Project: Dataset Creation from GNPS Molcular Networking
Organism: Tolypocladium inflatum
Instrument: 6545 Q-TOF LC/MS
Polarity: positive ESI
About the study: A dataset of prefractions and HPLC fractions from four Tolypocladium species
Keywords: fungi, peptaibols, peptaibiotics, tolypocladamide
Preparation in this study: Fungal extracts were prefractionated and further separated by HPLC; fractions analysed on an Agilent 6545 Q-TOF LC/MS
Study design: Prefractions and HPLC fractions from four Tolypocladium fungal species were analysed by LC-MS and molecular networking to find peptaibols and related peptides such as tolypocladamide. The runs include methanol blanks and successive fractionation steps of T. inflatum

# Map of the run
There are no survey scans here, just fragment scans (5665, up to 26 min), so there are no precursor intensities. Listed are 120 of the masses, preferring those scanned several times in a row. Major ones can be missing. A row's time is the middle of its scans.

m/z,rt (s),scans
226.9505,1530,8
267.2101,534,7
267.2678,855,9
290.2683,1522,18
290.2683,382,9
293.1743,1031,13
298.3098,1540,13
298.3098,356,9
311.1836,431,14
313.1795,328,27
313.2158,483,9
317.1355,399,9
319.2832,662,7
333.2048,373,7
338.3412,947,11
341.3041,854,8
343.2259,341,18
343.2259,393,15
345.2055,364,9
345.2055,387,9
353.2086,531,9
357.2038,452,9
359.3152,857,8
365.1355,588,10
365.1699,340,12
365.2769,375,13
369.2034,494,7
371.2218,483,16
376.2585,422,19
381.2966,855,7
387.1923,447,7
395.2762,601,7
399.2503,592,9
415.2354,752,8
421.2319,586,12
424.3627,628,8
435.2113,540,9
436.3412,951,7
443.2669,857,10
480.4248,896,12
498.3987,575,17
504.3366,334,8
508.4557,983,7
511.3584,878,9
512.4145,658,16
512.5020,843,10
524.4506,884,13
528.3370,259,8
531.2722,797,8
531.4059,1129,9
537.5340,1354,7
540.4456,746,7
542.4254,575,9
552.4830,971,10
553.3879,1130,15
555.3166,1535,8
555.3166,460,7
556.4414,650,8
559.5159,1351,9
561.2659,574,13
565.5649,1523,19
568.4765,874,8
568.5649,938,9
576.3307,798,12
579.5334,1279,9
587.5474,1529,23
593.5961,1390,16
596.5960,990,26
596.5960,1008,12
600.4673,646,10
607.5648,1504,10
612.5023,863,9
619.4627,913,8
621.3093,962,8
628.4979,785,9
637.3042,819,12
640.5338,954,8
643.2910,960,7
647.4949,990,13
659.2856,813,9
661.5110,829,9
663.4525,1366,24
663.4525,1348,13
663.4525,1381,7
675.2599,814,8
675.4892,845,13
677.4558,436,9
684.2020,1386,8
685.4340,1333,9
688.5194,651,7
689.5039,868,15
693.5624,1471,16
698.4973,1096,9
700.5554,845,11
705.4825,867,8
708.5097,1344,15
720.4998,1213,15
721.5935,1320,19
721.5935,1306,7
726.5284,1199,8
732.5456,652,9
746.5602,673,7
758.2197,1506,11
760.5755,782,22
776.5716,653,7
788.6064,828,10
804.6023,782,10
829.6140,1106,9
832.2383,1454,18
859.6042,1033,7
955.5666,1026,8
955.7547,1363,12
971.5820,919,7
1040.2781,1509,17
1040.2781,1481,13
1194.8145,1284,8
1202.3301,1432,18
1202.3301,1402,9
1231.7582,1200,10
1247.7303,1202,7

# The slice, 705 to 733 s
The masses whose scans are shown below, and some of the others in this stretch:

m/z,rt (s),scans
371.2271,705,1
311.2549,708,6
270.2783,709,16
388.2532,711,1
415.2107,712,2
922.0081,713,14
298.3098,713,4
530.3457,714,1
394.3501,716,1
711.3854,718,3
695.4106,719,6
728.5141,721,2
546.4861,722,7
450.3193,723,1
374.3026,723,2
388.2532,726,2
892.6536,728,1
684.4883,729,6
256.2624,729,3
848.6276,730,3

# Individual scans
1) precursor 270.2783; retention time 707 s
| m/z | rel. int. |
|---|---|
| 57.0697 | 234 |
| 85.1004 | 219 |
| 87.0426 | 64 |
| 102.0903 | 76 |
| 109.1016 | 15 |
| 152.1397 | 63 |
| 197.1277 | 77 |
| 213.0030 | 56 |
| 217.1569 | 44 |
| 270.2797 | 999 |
Composition C17H36NO+; not identified further.
Chance of each structure for C17H35NO [M+H]+:
  N-dodecylpentanamide, CCCCCCCCCCCCNC(=O)CCCC, p=0.16
  Capsi-amide, CC(=O)NCCCCCCCCCCCCC(C)C, p=0.08
  3-tetradecyl-1,3-oxazolidine, CCCCCCCCCCCCCCN1CCOC1, p=0.04
  something else, p=0.72
Assigned peaks:
  57.0697 C4H9+
  85.1004 C6H13+
  102.0903 C5H12NO+
  109.1016 C8H13+
  270.2797 C17H36NO+ (precursor)

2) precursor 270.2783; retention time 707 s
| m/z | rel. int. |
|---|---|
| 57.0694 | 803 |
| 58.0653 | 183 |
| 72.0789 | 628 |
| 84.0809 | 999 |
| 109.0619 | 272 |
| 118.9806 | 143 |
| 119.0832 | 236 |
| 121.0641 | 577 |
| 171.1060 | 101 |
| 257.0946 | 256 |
Composition C17H36NO+; not identified further.

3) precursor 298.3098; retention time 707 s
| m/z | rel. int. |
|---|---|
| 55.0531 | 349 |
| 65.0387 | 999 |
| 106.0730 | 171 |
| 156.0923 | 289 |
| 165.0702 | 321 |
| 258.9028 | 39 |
Composition C19H40NO+; not identified further.
Assigned peaks:
  55.0531 C4H7+
  65.0387 C5H5+

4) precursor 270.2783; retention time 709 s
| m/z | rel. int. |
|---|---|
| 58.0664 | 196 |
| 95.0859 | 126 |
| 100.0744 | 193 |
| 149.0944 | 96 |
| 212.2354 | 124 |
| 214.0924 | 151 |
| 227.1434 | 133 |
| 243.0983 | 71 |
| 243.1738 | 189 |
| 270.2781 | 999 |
Ion formula probably C17H36NO+. A better scan would help confirm this.

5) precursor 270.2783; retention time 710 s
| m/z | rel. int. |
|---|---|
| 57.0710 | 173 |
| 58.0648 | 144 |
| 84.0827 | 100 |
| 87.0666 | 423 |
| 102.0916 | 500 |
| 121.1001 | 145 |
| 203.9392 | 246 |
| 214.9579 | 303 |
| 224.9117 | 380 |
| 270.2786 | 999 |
Ion formula probably C17H36NO+.

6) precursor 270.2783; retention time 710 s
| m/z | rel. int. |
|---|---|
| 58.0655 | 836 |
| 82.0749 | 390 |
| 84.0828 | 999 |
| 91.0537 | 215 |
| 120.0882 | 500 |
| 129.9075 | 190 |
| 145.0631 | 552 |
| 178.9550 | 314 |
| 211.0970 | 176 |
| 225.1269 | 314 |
Composition C17H36NO+; not identified further. A better scan would help confirm this. Much of the strong signal is not assigned to this ion.

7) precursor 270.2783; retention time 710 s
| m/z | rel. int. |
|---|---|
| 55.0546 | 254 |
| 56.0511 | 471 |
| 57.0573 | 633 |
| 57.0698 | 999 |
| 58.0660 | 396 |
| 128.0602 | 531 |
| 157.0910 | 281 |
Likely formula C17H35NO ([M+H]+, ion C17H36NO+).
Chance of each structure for C17H35NO [M+H]+:
  3-tetradecyl-1,3-oxazolidine, CCCCCCCCCCCCCCN1CCOC1, p=0.39
  something else, p=0.61
Assigned peaks:
  55.0546 C4H7+
  57.0698 C4H9+
  58.0660 C3H8N+

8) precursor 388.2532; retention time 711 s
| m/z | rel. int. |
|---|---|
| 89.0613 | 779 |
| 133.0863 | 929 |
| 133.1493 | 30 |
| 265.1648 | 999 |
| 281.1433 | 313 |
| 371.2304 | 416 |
Ion formula probably C16H38NO9+. This spectrum alone may not be enough to confirm it. Much of the strong signal is not assigned to this ion.

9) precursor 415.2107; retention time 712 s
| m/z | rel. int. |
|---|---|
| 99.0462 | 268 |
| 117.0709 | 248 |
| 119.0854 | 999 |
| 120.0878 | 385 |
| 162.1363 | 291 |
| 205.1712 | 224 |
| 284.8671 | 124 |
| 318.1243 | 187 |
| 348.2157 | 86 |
Ion formula probably C24H31O6+.

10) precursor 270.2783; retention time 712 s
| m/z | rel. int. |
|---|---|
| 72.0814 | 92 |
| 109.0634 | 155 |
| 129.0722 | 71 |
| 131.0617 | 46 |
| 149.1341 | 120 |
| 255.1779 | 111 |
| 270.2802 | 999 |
Composition C17H36NO+; not identified further. A better scan would help confirm this.

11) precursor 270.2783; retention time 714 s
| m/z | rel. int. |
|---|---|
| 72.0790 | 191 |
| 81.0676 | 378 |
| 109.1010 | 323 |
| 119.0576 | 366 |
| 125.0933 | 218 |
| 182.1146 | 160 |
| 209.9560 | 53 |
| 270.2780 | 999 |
Composition C17H36NO+; not identified further. A better scan would help confirm this.

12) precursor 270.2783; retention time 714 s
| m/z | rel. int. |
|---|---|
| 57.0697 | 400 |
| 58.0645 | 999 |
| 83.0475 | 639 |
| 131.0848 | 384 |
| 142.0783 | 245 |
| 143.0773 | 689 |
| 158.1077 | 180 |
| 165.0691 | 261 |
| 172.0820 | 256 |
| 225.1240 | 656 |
Composition C17H36NO+; not identified further. A better scan would help confirm this. Much of the strong signal is not assigned to this ion.

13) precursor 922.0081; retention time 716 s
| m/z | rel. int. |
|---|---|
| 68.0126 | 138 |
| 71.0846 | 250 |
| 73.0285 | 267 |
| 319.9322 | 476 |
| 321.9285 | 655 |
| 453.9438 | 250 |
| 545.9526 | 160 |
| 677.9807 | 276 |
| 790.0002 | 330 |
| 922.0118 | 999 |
Fragments with one fitting formula: 73.0285 C3H5O2+, 71.0846 C5H11+, 68.0126 C3H2NO+.

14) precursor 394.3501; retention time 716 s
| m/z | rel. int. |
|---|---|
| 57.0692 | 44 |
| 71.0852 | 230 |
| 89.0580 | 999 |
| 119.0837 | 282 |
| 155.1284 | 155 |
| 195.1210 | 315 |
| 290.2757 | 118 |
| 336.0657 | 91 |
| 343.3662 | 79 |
Ion formula probably C21H48NO5+. A better scan would help confirm this. Much of the strong signal is not assigned to this ion.

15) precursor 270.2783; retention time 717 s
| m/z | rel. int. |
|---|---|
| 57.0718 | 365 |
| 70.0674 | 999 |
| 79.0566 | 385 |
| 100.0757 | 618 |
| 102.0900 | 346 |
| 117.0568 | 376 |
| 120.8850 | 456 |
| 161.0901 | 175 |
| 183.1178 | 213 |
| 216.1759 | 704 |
Ion formula probably C17H36NO+. A better scan would help confirm this. Much of the strong signal is not assigned to this ion.

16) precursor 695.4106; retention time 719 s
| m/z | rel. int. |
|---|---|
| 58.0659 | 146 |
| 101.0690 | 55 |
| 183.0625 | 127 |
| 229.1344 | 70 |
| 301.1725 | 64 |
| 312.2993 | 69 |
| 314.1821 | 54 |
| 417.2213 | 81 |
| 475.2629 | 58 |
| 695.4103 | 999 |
Fragments with one fitting formula: 58.0659 C3H8N+.

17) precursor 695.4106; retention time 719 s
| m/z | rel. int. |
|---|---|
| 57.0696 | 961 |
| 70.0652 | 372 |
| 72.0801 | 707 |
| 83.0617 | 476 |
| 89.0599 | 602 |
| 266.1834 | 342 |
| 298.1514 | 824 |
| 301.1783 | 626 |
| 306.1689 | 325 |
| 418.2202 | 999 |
Fragments with one fitting formula: 89.0599 C4H9O2+, 72.0801 C4H10N+, 70.0652 C4H8N+, 57.0696 C4H9+. Possible markers: 89.0599 (polyethylene glycol unit), 70.0652 (proline immonium).

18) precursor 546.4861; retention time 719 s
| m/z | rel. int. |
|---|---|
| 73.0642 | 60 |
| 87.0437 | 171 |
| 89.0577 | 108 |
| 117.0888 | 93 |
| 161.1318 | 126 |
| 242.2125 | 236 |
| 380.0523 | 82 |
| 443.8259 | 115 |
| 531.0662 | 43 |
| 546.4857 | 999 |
Ion formula probably C35H64NO3+. A better scan would help confirm this.
Assigned peaks:
  73.0642 C4H9O+
  87.0437 C4H7O2+
  161.1318 C12H17+
  242.2125 C14H28NO2+
  546.4857 C35H64NO3+ (precursor)

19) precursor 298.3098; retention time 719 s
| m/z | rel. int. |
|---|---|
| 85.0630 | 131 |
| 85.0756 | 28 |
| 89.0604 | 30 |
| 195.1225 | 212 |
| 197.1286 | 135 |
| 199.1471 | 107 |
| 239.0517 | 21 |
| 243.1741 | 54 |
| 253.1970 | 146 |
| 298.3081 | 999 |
Ion formula probably C19H40NO+.

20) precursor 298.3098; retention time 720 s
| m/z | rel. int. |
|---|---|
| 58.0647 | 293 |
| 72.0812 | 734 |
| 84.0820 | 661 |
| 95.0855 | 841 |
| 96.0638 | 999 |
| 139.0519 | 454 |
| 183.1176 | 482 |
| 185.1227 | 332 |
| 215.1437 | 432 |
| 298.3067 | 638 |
Fragments with one fitting formula: 95.0855 C7H11+, 72.0812 C4H10N+, 58.0647 C3H8N+.

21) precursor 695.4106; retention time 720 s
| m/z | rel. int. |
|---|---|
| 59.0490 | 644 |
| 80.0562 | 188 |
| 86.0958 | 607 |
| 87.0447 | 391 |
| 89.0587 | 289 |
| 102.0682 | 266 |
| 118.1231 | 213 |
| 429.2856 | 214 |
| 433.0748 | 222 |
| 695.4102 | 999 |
Fragments with one fitting formula: 118.1231 C6H16NO+, 89.0587 C4H9O2+, 87.0447 C4H7O2+, 86.0958 C5H12N+, 59.0490 C3H7O+. Possible markers: 89.0587 (polyethylene glycol unit).

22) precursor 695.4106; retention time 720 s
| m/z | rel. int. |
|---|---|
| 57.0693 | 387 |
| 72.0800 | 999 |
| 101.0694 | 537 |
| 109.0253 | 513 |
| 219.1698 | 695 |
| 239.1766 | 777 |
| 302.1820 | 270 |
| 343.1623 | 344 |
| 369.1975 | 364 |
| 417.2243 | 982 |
Fragments with one fitting formula: 72.0800 C4H10N+, 57.0693 C4H9+.

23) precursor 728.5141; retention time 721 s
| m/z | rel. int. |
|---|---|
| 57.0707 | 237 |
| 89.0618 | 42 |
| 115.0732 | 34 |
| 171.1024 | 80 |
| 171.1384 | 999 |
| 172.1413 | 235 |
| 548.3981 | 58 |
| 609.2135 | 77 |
Likely formula C36H70O13 ([M+NH4]+, ion C36H74NO13+).
Chance of each structure for C36H70O13 [M+NH4]+:
  CCCCC(CC)C(=O)OCCOCCOCCOCCOCCOCCOCCOCCOCCOCCOC(=O)C(CC)CCCC, p=0.31
  CCCCCCCC(=O)OCCOCCOCCOCCOCCOCCOCCOCCOCCOCCOC(=O)C(CC)CCCC, p=0.04
  something else, p=0.65
Assigned peaks:
  57.0707 C4H9+
  171.1024 C9H15O3+
  171.1384 C10H19O2+

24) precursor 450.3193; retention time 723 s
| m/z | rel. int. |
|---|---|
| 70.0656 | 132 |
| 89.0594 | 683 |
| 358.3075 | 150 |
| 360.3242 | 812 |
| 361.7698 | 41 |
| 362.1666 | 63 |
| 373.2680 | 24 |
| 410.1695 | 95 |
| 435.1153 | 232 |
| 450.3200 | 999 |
Fragments with one fitting formula: 89.0594 C4H9O2+, 70.0656 C4H8N+. Possible markers: 89.0594 (polyethylene glycol unit), 70.0656 (proline immonium). Candidate ion formulas, none certain: C26H44NO5+, score 0.28.

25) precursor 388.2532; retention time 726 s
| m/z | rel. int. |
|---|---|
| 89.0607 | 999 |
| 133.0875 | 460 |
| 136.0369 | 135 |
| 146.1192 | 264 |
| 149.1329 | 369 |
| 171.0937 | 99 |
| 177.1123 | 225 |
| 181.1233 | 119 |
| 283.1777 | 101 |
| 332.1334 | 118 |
Ion formula probably C16H38NO9+.

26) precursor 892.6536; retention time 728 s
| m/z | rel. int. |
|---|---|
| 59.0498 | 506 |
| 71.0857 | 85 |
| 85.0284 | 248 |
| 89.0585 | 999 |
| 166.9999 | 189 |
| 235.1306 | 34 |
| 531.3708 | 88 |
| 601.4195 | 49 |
Fragments with one fitting formula: 85.0284 C4H5O2+, 71.0857 C5H11+, 59.0498 C3H7O+.

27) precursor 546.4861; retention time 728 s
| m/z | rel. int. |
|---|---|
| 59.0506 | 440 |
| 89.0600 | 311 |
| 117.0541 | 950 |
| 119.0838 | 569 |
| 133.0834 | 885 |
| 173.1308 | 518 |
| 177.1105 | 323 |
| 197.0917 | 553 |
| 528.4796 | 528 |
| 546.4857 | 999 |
Ion formula probably C35H64NO3+.

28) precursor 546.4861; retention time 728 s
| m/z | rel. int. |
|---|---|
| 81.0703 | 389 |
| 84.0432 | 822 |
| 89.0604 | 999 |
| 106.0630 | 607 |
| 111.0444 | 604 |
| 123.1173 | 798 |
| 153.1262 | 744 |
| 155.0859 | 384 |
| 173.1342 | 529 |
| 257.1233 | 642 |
Ion formula probably C35H64NO3+. A better scan would help confirm this.
Chance of each structure for C35H60O3 [M+NH4]+:
  CCCCCCCOC(=O)OC1CCC2(C)C(=CCC3C2CCC2(C)C(C(C)CCCC(C)C)CCC32)C1, p=0.09
  CCCCCCCCCCCOC(=O)CCC(C)C1CCC2C3CC=C4CC(O)CCC4(C)C3CCC12C, p=0.09
  CCCCCCCCC1CCC2C3CC=C4CC(OC(=O)OCCCCCCC)CCC4(C)C3CCC12C, p=0.04
  something else, p=0.78
Assigned peaks:
  81.0703 C6H9+
  111.0444 C6H7O2+
  123.1173 C9H15+
  153.1262 C10H17O+
  155.0859 C12H11+

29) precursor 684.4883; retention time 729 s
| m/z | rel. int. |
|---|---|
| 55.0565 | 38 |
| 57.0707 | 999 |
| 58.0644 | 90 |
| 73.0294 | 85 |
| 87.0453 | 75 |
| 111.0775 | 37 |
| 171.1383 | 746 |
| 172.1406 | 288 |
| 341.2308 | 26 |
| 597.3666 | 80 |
Likely formula C34H66O12 ([M+NH4]+, ion C34H70NO12+).
Chance of each structure for C34H66O12 [M+NH4]+:
  CCCCC(CC)C(=O)OCCOCCOCCOCCOCCOCCOCCOCCOCCOC(=O)C(CC)CCCC, p=0.43
  CCCCCCCC(=O)OCCOCCOCCOCCOCCOCCOCCOCCOCCOC(=O)C(CC)CCCC, p=0.07
  CCCCCCCC(=O)OCCOCCOCCOCCOCCOCCOCCOCCOCCOC(=O)CCCCCCC, p=0.04
  something else, p=0.46
Assigned peaks:
  57.0707 C4H9+
  171.1383 C10H19O2+

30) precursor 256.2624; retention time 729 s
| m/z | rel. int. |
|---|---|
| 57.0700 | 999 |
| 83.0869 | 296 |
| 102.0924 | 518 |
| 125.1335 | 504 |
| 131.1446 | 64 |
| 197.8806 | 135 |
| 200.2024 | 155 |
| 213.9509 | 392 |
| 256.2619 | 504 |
Composition C16H34NO+; not identified further.

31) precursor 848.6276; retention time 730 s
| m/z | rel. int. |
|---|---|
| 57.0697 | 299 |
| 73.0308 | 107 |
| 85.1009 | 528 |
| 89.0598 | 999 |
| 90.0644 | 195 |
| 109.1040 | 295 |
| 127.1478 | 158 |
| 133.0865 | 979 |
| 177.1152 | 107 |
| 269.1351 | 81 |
Likely formula C42H86O15 ([M+NH4]+, ion C42H90NO15+).
Chance of each structure for C42H86O15 [M+NH4]+:
  CCCCCCCCCCCCCCOCCOCCOCCOCCOCCOCCOCCOCCOCCOCCOCCOCCOCCOCCO, p=0.47
  something else, p=0.53
Assigned peaks:
  57.0697 C4H9+
  85.1009 C6H13+
  89.0598 C4H9O2+
  127.1478 C9H19+
  133.0865 C6H13O3+
  177.1152 C11H15NO+•

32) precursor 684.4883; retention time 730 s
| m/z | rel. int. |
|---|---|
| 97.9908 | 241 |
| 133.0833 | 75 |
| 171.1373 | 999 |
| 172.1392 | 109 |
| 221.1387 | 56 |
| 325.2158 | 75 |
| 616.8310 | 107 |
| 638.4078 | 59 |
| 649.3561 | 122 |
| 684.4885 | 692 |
Likely formula C34H66O12 ([M+NH4]+, ion C34H70NO12+). A better scan would help confirm this.
Chance of each structure for C34H66O12 [M+NH4]+:
  CCCCCCCC(=O)OCCOCCOCCOCCOCCOCCOCCOCCOCCOC(=O)CCCCCCC, p=0.33
  CCCCC(CC)C(=O)OCCOCCOCCOCCOCCOCCOCCOCCOCCOC(=O)C(CC)CCCC, p=0.06
  CCCCCCCC(=O)OCCOCCOCCOCCOCCOCCOCCOCCOCCOC(=O)C(CC)CCCC, p=0.03
  something else, p=0.58
Assigned peaks:
  171.1373 C10H19O2+
  221.1387 C10H21O5+
  325.2158 C22H29O2+
  684.4885 C34H70NO12+ (precursor)

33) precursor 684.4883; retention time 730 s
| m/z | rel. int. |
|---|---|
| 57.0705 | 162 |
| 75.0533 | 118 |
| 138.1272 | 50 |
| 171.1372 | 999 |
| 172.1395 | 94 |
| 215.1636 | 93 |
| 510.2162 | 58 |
Likely formula C34H66O12 ([M+NH4]+, ion C34H70NO12+).
Chance of each structure for C34H66O12 [M+NH4]+:
  CCCCCCCC(=O)OCCOCCOCCOCCOCCOCCOCCOCCOCCOC(=O)CCCCCCC, p=0.46
  CCCCC(CC)C(=O)OCCOCCOCCOCCOCCOCCOCCOCCOCCOC(=O)C(CC)CCCC, p=0.09
  CCCCCCCC(=O)OCCOCCOCCOCCOCCOCCOCCOCCOCCOC(=O)C(CC)CCCC, p=0.04
  something else, p=0.41
Assigned peaks:
  57.0705 C4H9+
  171.1372 C10H19O2+
  215.1636 C12H23O3+

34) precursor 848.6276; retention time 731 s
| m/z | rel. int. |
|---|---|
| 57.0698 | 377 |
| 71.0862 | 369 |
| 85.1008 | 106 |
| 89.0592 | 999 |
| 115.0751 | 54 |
Likely formula C42H86O15 ([M+NH4]+, ion C42H90NO15+). Class: Organooxygen compounds.
Assigned peaks:
  57.0698 C4H9+
  71.0862 C5H11+
  85.1008 C6H13+
  89.0592 C4H9O2+
  115.0751 C6H11O2+

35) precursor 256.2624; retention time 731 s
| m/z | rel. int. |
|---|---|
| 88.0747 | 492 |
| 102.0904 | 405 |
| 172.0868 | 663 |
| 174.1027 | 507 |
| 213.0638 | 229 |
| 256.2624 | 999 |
Ion formula probably C16H34NO+.

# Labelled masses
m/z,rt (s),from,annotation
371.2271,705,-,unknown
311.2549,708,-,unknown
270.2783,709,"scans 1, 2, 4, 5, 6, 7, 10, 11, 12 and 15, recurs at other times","probably C17H35NO [M+H]+ (perhaps background, or a peak's tail)"
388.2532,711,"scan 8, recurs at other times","tentatively C16H38NO9+ (the spectrum may be mixed) (perhaps background, or a peak's tail)"
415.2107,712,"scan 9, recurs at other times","tentatively C24H31O6+ (perhaps background, or a peak's tail)"
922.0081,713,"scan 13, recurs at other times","unknown (perhaps background, or a peak's tail)"
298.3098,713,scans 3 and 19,C19H40NO+
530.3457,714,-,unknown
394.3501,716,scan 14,tentatively C21H48NO5+ (the spectrum may be mixed)
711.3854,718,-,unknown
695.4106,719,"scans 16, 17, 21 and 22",unknown
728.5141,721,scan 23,"probably C36H70O13 [M+NH4]+, in a PEG-type series, so probably a contaminant"
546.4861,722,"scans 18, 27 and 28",tentatively C35H64NO3+
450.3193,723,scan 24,unknown
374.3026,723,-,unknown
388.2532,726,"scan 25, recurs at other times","tentatively C16H38NO9+ (perhaps background, or a peak's tail)"
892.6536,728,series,"likely a PEG-type polymer or detergent, in a series 44.026 Da apart in neutral mass"
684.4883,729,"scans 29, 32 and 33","probably C34H66O12 [M+NH4]+, in a PEG-type series, so probably a contaminant"
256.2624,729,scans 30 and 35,probably C16H34NO+
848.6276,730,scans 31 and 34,"probably C42H86O15 [M+NH4]+, in a PEG-type series, so probably a contaminant"